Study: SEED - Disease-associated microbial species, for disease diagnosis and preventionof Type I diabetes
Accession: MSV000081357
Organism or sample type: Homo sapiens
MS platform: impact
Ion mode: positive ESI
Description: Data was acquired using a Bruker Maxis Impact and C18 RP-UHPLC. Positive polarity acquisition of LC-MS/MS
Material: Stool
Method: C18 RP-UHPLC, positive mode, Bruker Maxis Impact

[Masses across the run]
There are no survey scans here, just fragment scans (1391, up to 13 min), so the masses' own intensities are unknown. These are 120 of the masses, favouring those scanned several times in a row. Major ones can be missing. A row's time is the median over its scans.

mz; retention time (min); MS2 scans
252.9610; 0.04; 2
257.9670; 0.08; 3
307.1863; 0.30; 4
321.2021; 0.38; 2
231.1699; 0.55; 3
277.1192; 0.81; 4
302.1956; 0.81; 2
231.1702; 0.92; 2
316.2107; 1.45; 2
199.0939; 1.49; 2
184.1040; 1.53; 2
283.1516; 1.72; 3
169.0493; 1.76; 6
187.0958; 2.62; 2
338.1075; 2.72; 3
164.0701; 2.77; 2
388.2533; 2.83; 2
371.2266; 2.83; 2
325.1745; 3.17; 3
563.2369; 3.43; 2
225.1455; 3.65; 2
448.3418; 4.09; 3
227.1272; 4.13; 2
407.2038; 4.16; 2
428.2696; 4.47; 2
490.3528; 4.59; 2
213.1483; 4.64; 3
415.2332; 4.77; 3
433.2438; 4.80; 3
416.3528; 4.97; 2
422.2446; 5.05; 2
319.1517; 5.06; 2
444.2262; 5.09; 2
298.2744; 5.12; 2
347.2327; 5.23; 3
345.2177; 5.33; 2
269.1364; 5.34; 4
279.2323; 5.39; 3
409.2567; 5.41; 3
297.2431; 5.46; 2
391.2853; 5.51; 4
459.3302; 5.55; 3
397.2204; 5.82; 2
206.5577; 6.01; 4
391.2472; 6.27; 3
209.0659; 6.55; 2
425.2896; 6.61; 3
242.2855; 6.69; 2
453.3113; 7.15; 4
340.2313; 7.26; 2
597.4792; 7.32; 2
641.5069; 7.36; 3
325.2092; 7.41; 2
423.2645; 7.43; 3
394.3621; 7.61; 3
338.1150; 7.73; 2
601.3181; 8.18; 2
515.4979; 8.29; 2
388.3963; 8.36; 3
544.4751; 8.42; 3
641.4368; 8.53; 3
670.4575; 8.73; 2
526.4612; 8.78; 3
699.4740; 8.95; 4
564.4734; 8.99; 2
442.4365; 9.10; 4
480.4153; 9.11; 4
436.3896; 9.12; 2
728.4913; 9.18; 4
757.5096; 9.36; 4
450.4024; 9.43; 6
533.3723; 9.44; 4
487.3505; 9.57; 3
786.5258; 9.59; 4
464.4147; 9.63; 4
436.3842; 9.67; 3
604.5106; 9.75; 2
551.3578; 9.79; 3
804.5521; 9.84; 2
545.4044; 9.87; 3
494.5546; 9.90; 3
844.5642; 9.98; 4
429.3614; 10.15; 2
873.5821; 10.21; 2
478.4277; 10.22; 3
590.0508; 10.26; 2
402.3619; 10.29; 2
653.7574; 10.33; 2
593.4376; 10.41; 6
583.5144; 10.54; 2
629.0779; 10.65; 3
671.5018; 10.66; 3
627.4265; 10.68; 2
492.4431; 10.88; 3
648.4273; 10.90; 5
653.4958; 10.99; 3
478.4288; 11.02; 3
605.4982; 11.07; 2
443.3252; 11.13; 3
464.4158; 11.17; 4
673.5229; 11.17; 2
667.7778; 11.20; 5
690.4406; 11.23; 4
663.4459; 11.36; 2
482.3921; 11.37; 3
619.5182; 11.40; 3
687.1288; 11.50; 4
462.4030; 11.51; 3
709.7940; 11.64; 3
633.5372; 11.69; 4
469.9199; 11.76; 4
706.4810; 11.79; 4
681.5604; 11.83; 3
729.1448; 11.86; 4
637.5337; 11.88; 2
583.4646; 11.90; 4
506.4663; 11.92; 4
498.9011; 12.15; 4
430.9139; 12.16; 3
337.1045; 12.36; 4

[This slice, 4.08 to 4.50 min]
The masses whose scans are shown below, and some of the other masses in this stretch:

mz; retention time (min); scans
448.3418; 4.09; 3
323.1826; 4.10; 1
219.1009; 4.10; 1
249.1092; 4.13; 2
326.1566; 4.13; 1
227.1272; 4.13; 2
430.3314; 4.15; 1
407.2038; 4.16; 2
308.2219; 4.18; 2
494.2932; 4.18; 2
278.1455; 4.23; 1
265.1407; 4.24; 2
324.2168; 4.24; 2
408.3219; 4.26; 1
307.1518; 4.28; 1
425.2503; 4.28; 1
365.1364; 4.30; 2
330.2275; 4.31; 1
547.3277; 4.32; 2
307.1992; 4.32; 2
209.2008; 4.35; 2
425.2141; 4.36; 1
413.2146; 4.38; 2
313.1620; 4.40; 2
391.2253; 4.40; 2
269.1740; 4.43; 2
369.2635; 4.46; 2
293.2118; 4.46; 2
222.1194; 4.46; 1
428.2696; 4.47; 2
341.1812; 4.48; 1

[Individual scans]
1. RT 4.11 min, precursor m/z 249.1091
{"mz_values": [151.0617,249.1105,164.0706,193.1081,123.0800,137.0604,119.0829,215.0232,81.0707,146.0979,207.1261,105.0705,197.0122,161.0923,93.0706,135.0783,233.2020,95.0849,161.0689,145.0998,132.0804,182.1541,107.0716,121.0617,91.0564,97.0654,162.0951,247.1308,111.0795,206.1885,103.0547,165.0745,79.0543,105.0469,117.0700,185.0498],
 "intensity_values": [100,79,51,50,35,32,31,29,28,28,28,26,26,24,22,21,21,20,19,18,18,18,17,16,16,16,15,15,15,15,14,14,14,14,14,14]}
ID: The ion is C12H18NaO4+. This ion alone may not settle the call.

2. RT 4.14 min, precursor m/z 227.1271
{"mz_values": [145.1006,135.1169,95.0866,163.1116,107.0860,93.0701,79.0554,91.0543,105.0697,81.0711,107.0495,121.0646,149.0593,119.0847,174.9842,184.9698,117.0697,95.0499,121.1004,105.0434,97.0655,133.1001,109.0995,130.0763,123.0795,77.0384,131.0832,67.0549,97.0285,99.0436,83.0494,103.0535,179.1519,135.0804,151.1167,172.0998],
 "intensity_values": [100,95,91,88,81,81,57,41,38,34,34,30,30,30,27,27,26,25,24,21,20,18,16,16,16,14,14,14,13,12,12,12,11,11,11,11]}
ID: C12H19O4+; most likely C12H18O4 as [M+H]+. No structure assigned. This scan alone may not settle the call.
Annotated peaks: 67.0549 = C5H7+ (loss of C7H12O4); 77.0384 = C6H5+ (loss of C6H14O4); 79.0554 = C6H7+ (loss of C6H12O4); 81.0711 = C6H9+ (loss of C6H10O4); 83.0494 = C5H7O+ (loss of C7H12O3); 91.0543 = C7H7+ (loss of C5H12O4); 93.0701 = C7H9+ (loss of C5H10O4); 95.0499 = C6H7O+ (loss of C6H12O3); 95.0866 = C7H11+ (loss of C5H8O4); 97.0285 = C5H5O2+ (loss of C7H14O2); 97.0655 = C6H9O+ (loss of C6H10O3); 99.0436 = C5H7O2+ (loss of C7H12O2); 103.0535 = C8H7+; 105.0697 = C8H9+ (loss of C4H10O4); 107.0495 = C7H7O+ (loss of C5H12O3); 107.0860 = C8H11+ (loss of C4H8O4); 109.0995 = C8H13+ (loss of C4H6O4); 117.0697 = C9H9+; 119.0847 = C9H11+ (loss of C3H8O4); 121.0646 = C8H9O+ (loss of C4H10O3); 121.1004 = C9H13+ (loss of C3H6O4); 123.0795 = C8H11O+ (loss of C4H8O3); 133.1001 = C10H13+ (loss of C2H6O4); 135.0804 = C9H11O+ (loss of C3H8O3); 135.1169 = C10H15+ (loss of C2H4O4); 145.1006 = C11H13+; 149.0593 = C9H9O2+; 163.1116 = C11H15O+ (loss of CH2O2 + H2O)

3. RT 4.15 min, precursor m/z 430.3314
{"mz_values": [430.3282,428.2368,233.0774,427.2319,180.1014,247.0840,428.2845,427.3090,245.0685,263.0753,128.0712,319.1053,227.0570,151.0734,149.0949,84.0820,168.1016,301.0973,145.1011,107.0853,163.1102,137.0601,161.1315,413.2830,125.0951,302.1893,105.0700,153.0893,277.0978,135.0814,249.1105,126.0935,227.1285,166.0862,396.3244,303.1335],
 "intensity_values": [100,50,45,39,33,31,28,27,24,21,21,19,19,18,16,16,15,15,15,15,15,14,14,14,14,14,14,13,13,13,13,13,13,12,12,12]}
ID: The ion is C27H44NO3+. This scan alone may not settle the call.

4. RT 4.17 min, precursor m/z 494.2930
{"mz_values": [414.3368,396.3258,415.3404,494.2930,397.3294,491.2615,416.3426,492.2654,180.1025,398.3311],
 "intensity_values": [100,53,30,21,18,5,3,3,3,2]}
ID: C27H44NO5S+; most likely C27H43NO5S as [M+H]+. No structure assigned.
Annotated peaks: 396.3258 = C27H42NO+ (loss of H2O4S); 414.3368 = C27H44NO2+ (loss of SO3); 494.2930 = precursor

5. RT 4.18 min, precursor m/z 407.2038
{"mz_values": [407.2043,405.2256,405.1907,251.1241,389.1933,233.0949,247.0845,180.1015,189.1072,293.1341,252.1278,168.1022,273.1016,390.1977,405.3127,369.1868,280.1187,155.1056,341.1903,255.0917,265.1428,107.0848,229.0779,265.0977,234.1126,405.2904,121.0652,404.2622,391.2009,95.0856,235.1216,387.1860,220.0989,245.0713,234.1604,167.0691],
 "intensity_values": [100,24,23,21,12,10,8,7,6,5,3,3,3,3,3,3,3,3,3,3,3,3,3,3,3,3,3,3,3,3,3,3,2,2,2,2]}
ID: Best ion formula, uncertain: C20H32NaO7+. This scan alone may not settle the call.

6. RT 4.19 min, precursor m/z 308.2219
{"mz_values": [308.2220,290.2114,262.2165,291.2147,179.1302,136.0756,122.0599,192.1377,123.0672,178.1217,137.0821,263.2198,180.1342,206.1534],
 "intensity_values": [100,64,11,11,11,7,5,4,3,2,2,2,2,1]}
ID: C18H30NO3+; most likely C18H29NO3 as [M+H]+. No structure assigned. Likely class: Pyridines and derivatives.
Chance of each structure for C18H29NO3 [M+H]+: 1-hydroxy-12-(5-hydroxy-6-methylpyridin-2-yl)dodecan-6-one, Cc1nc(CCCCCCC(=O)CCCCCO)ccc1O: 0.07; CCCCCc1nc(CCCCCCCC(=O)O)ccc1O (in silico): 0.06; other: 0.87
Annotated peaks: 122.0599 = C7H8NO+ (loss of C11H22O2); 136.0756 = C8H10NO+ (loss of C10H20O2); 192.1377 = C12H18NO+ (loss of C6H12O2); 262.2165 = C17H28NO+ (loss of CH2O2); 290.2114 = C18H28NO2+ (loss of H2O); 308.2220 = precursor

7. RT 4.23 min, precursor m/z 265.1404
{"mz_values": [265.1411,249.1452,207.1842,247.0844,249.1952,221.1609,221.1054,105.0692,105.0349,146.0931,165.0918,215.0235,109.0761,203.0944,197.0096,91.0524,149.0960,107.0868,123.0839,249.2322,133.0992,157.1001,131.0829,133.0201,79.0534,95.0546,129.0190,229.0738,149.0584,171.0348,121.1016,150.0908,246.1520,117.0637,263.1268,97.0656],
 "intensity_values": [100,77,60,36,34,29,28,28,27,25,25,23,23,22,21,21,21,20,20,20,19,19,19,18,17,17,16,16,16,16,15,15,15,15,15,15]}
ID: Best ion formula, uncertain: C15H21O4+. This scan alone may not settle the call. Much of the strong signal is not assigned to this ion.

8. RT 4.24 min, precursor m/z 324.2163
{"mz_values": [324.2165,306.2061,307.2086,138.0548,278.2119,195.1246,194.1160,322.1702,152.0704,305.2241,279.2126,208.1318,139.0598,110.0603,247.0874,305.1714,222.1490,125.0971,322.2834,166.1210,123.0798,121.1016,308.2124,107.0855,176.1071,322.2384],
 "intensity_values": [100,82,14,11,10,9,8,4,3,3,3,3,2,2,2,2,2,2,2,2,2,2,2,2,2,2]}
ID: Best ion formula, uncertain: C18H30NO4+. This scan alone may not settle the call.
Annotated peaks: 138.0548 = C7H8NO2+ (loss of C11H22O2); 152.0704 = C8H10NO2+ (loss of C10H20O2); 194.1160 = C11H16NO2+ (loss of C7H14O2); 278.2119 = C17H28NO2+ (loss of CH2O2); 306.2061 = C18H28NO3+ (loss of H2O); 324.2165 = precursor

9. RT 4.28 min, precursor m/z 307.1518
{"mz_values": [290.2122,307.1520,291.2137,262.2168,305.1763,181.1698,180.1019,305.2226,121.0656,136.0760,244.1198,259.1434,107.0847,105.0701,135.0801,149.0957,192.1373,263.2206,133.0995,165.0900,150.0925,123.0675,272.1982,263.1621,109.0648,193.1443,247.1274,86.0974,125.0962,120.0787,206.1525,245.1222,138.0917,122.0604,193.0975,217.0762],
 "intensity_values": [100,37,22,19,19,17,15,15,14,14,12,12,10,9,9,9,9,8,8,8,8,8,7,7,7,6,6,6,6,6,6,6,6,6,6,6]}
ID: Best ion formula, uncertain: C17H23O5+. May be an in-source fragment. Much of the strong signal is not assigned to this ion.

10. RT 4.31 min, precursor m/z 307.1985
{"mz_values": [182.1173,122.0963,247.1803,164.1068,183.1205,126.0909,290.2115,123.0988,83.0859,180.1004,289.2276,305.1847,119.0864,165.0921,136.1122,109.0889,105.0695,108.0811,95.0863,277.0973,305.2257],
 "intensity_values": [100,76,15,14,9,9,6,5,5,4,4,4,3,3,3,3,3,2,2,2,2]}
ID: Best ion formula, uncertain: C17H27N2O3+.
Annotated peaks: 83.0859 = C6H11+; 122.0963 = C8H12N+ (loss of C9H15NO3); 126.0909 = C7H12NO+ (loss of C10H15NO2); 164.1068 = C10H14NO+ (loss of C7H13NO2); 180.1004 = C10H14NO2+ (loss of C7H13NO); 182.1173 = C10H16NO2+ (loss of C7H11NO); 247.1803 = C15H23N2O+ (loss of C2H4O2)

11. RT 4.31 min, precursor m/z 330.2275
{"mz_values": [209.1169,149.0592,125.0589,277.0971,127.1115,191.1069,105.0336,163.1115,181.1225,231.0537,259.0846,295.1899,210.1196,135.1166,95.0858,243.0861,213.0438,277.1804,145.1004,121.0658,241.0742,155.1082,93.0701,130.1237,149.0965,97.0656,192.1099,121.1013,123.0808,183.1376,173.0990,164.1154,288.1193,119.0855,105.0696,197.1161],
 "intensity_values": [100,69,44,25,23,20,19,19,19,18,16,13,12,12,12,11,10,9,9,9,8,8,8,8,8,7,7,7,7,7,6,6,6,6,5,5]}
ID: C17H32NO5+; most likely C17H28O5 as [M+NH4]+. No structure assigned.
Annotated peaks: 93.0701 = C7H9+; 95.0858 = C7H11+; 97.0656 = C6H9O+; 105.0336 = C7H5O+; 105.0696 = C8H9+; 119.0855 = C9H11+; 121.0658 = C8H9O+; 121.1013 = C9H13+; 123.0808 = C8H11O+; 125.0589 = C7H9O2+; 127.1115 = C8H15O+; 135.1166 = C10H15+ (loss of C7H17NO5); 145.1004 = C11H13+; 149.0592 = C9H9O2+; 149.0965 = C10H13O+; 155.1082 = C9H15O2+ (loss of C8H17NO3); 163.1115 = C11H15O+; 181.1225 = C11H17O2+ (loss of C6H15NO3); 183.1376 = C11H19O2+ (loss of C6H13NO3); 197.1161 = C11H17O3+ (loss of C6H15NO2); 277.1804 = C17H25O3+ (loss of 2 H2O + NH3); 295.1899 = C17H27O4+ (loss of H2O + NH3)

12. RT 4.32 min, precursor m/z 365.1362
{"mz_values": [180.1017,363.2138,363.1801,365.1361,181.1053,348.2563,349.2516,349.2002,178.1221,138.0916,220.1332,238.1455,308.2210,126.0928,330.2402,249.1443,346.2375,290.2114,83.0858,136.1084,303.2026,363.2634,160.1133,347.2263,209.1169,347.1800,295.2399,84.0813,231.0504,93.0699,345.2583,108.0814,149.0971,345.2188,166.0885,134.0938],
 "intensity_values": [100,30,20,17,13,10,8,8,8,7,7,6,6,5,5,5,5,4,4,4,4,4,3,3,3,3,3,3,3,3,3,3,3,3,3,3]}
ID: The ion is C20H22NaO5+. This ion alone may not settle the call. Much of the strong signal is not assigned to this ion.

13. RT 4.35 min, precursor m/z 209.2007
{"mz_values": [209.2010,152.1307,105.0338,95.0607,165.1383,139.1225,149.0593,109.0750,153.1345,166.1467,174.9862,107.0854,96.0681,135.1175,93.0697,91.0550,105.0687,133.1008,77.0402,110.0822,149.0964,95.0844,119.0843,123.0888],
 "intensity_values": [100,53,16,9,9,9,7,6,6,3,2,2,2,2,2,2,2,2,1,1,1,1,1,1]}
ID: C13H25N2+; most likely C13H24N2 as [M+H]+. No structure assigned. Likely class: Azoles. This scan alone may not settle the call.
Chance of each structure for C13H24N2 [M+H]+: 2,5-dipentyl-1H-imidazole, CCCCCc1cnc(CCCCC)[nH]1: 0.19; 3,5-dipentyl-1H-pyrazole, CCCCCc1cc(CCCCC)[nH]n1: 0.07; 4,5-dipentyl-1H-imidazole, CCCCCc1nc[nH]c1CCCCC: 0.06; other: 0.68
Annotated peaks: 95.0607 = C5H7N2+ (loss of C8H18); 107.0854 = C8H11+ (loss of C5H14N2); 109.0750 = C6H9N2+ (loss of C7H16); 139.1225 = C8H15N2+ (loss of C5H10); 165.1383 = C10H17N2+ (loss of C3H8); 209.2010 = precursor

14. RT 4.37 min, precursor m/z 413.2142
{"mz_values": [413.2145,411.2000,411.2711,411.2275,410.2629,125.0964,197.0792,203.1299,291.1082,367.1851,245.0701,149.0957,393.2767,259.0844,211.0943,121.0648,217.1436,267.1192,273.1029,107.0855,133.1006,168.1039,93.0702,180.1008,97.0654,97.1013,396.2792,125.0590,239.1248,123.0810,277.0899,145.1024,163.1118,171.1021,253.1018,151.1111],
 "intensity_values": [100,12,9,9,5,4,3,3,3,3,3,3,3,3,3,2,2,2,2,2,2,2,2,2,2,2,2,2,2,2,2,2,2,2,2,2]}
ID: Best ion formula, uncertain: C19H34NaO8+. This ion alone may not settle the call.
Annotated peaks: 93.0702 = C7H9+; 97.0654 = C6H9O+; 97.1013 = C7H13+; 107.0855 = C8H11+; 121.0648 = C8H9O+; 123.0810 = C8H11O+; 125.0964 = C8H13O+; 145.1024 = C11H13+; 149.0957 = C10H13O+; 163.1118 = C11H15O+; 171.1021 = C9H15O3+; 203.1299 = C10H19O4+; 217.1436 = C11H21O4+ (loss of C8H13NaO4); 239.1248 = C11H20NaO4+ (loss of C8H14O4); 253.1018 = C11H18NaO5+ (loss of C8H16O3); 267.1192 = C12H20NaO5+ (loss of C7H14O3); 413.2145 = precursor

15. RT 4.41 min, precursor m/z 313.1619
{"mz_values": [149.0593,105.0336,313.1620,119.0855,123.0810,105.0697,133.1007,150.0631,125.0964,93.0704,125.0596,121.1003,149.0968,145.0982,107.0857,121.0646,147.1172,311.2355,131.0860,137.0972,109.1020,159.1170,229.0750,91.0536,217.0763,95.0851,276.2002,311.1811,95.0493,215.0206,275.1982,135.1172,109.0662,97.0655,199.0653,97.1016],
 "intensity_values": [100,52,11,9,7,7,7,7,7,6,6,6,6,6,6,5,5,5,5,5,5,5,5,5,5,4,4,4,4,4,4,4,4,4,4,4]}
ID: Best ion formula, uncertain: C16H25O6+. The call may need more than this one scan.
Annotated peaks: 91.0536 = C7H7+; 93.0704 = C7H9+; 95.0493 = C6H7O+; 95.0851 = C7H11+; 105.0336 = C7H5O+; 105.0697 = C8H9+; 107.0857 = C8H11+; 109.1020 = C8H13+; 119.0855 = C9H11+ (loss of C7H14O6); 121.0646 = C8H9O+ (loss of C8H16O5); 121.1003 = C9H13+ (loss of C7H12O6); 123.0810 = C8H11O+ (loss of C8H14O5); 125.0596 = C7H9O2+ (loss of C9H16O4); 125.0964 = C8H13O+ (loss of C8H12O5); 131.0860 = C10H11+ (loss of C6H14O6); 133.1007 = C10H13+ (loss of C6H12O6); 137.0972 = C9H13O+ (loss of C7H12O5); 147.1172 = C11H15+ (loss of C5H10O6); 149.0593 = C9H9O2+ (loss of C7H16O4); 149.0968 = C10H13O+ (loss of C6H12O5); 159.1170 = C12H15+ (loss of C4H10O6); 313.1620 = precursor

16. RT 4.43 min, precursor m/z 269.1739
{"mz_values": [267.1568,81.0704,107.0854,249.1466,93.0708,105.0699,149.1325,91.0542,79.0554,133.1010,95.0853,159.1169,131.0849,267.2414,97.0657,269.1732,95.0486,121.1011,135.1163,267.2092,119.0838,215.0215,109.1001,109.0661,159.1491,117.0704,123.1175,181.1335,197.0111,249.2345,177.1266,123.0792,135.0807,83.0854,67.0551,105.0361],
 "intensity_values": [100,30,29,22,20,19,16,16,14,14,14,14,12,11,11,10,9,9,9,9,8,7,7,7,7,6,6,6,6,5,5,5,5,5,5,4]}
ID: Best ion formula, uncertain: C15H25O4+. This scan alone may not settle the call.
Annotated peaks: 67.0551 = C5H7+; 79.0554 = C6H7+ (loss of C9H18O4); 81.0704 = C6H9+ (loss of C9H16O4); 83.0854 = C6H11+ (loss of C9H14O4); 91.0542 = C7H7+ (loss of C8H18O4); 93.0708 = C7H9+ (loss of C8H16O4); 95.0486 = C6H7O+ (loss of C9H18O3); 95.0853 = C7H11+ (loss of C8H14O4); 97.0657 = C6H9O+ (loss of C9H16O3); 105.0699 = C8H9+ (loss of C7H16O4); 107.0854 = C8H11+ (loss of C7H14O4); 109.0661 = C7H9O+ (loss of C8H16O3); 109.1001 = C8H13+ (loss of C7H12O4); 117.0704 = C9H9+; 119.0838 = C9H11+ (loss of C6H14O4); 121.1011 = C9H13+ (loss of C6H12O4); 123.0792 = C8H11O+ (loss of C7H14O3); 123.1175 = C9H15+ (loss of C6H10O4); 131.0849 = C10H11+; 133.1010 = C10H13+ (loss of C5H12O4); 135.0807 = C9H11O+ (loss of C6H14O3); 135.1163 = C10H15+ (loss of C5H10O4); 149.1325 = C11H17+ (loss of C4H8O4); 159.1169 = C12H15+; 177.1266 = C12H17O+ (loss of C3H8O3); 269.1732 = precursor

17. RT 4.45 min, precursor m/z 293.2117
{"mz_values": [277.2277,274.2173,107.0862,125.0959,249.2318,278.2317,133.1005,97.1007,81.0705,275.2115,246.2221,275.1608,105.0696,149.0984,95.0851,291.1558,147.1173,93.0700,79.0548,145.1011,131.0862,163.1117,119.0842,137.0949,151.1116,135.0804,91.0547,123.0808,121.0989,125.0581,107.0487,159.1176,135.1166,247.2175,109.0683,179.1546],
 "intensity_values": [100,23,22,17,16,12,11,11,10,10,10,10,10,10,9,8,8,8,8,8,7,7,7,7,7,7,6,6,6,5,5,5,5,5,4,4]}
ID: Best ion formula, uncertain: C18H29O3+. This scan alone may not settle the call. Much of the strong signal is not assigned to this ion.

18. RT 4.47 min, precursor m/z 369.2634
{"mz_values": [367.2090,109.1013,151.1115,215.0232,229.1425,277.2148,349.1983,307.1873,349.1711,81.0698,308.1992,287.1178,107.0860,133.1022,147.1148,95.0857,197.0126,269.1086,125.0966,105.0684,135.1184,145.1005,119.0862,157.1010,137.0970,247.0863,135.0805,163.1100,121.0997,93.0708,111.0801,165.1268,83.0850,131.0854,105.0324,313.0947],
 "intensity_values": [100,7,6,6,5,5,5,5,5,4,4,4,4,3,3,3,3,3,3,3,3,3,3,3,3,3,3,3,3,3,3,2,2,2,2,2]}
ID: Best ion formula, uncertain: C21H37O5+. This scan alone may not settle the call. Much of the strong signal is not assigned to this ion.

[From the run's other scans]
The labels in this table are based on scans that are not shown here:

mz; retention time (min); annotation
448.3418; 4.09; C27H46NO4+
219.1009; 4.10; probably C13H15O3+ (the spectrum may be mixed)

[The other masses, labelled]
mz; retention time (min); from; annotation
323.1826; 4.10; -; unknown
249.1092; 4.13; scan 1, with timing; probably [M+Na]+ of the molecule that gives 227.1272 (C12H18O4)
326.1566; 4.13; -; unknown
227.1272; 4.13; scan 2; probably C12H18O4 [M+H]+
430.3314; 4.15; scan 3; probably C27H44NO3+
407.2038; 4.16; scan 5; tentatively C20H32NaO7+
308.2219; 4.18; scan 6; probably C18H29NO3 [M+H]+
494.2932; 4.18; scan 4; probably C27H43NO5S [M+H]+
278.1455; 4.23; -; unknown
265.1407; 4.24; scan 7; tentatively C15H21O4+ (the spectrum may be mixed)
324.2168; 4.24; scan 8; tentatively C18H30NO4+
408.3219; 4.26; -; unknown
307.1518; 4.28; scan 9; tentatively C17H23O5+ (the spectrum may be mixed)
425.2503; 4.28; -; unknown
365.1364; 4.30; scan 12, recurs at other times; probably C20H22NaO5+ (the spectrum may be mixed) (perhaps background, or a peak's tail)
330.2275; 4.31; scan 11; probably C17H28O5 [M+NH4]+
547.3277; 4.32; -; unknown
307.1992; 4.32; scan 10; tentatively C17H27N2O3+
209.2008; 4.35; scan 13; probably C13H24N2 [M+H]+
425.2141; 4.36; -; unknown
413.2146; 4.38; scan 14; tentatively C19H34NaO8+
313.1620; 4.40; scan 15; tentatively C16H25O6+
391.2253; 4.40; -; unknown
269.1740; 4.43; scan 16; tentatively C15H25O4+
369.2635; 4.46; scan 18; tentatively C21H37O5+ (the spectrum may be mixed)
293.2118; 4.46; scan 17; tentatively C18H29O3+ (the spectrum may be mixed)
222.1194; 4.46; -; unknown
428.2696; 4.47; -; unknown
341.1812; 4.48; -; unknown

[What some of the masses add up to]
- At 4.13 min, 2 masses probably come from one molecule, C12H18O4: 227.1272 [M+H]+ and 249.1092 [M+Na]+.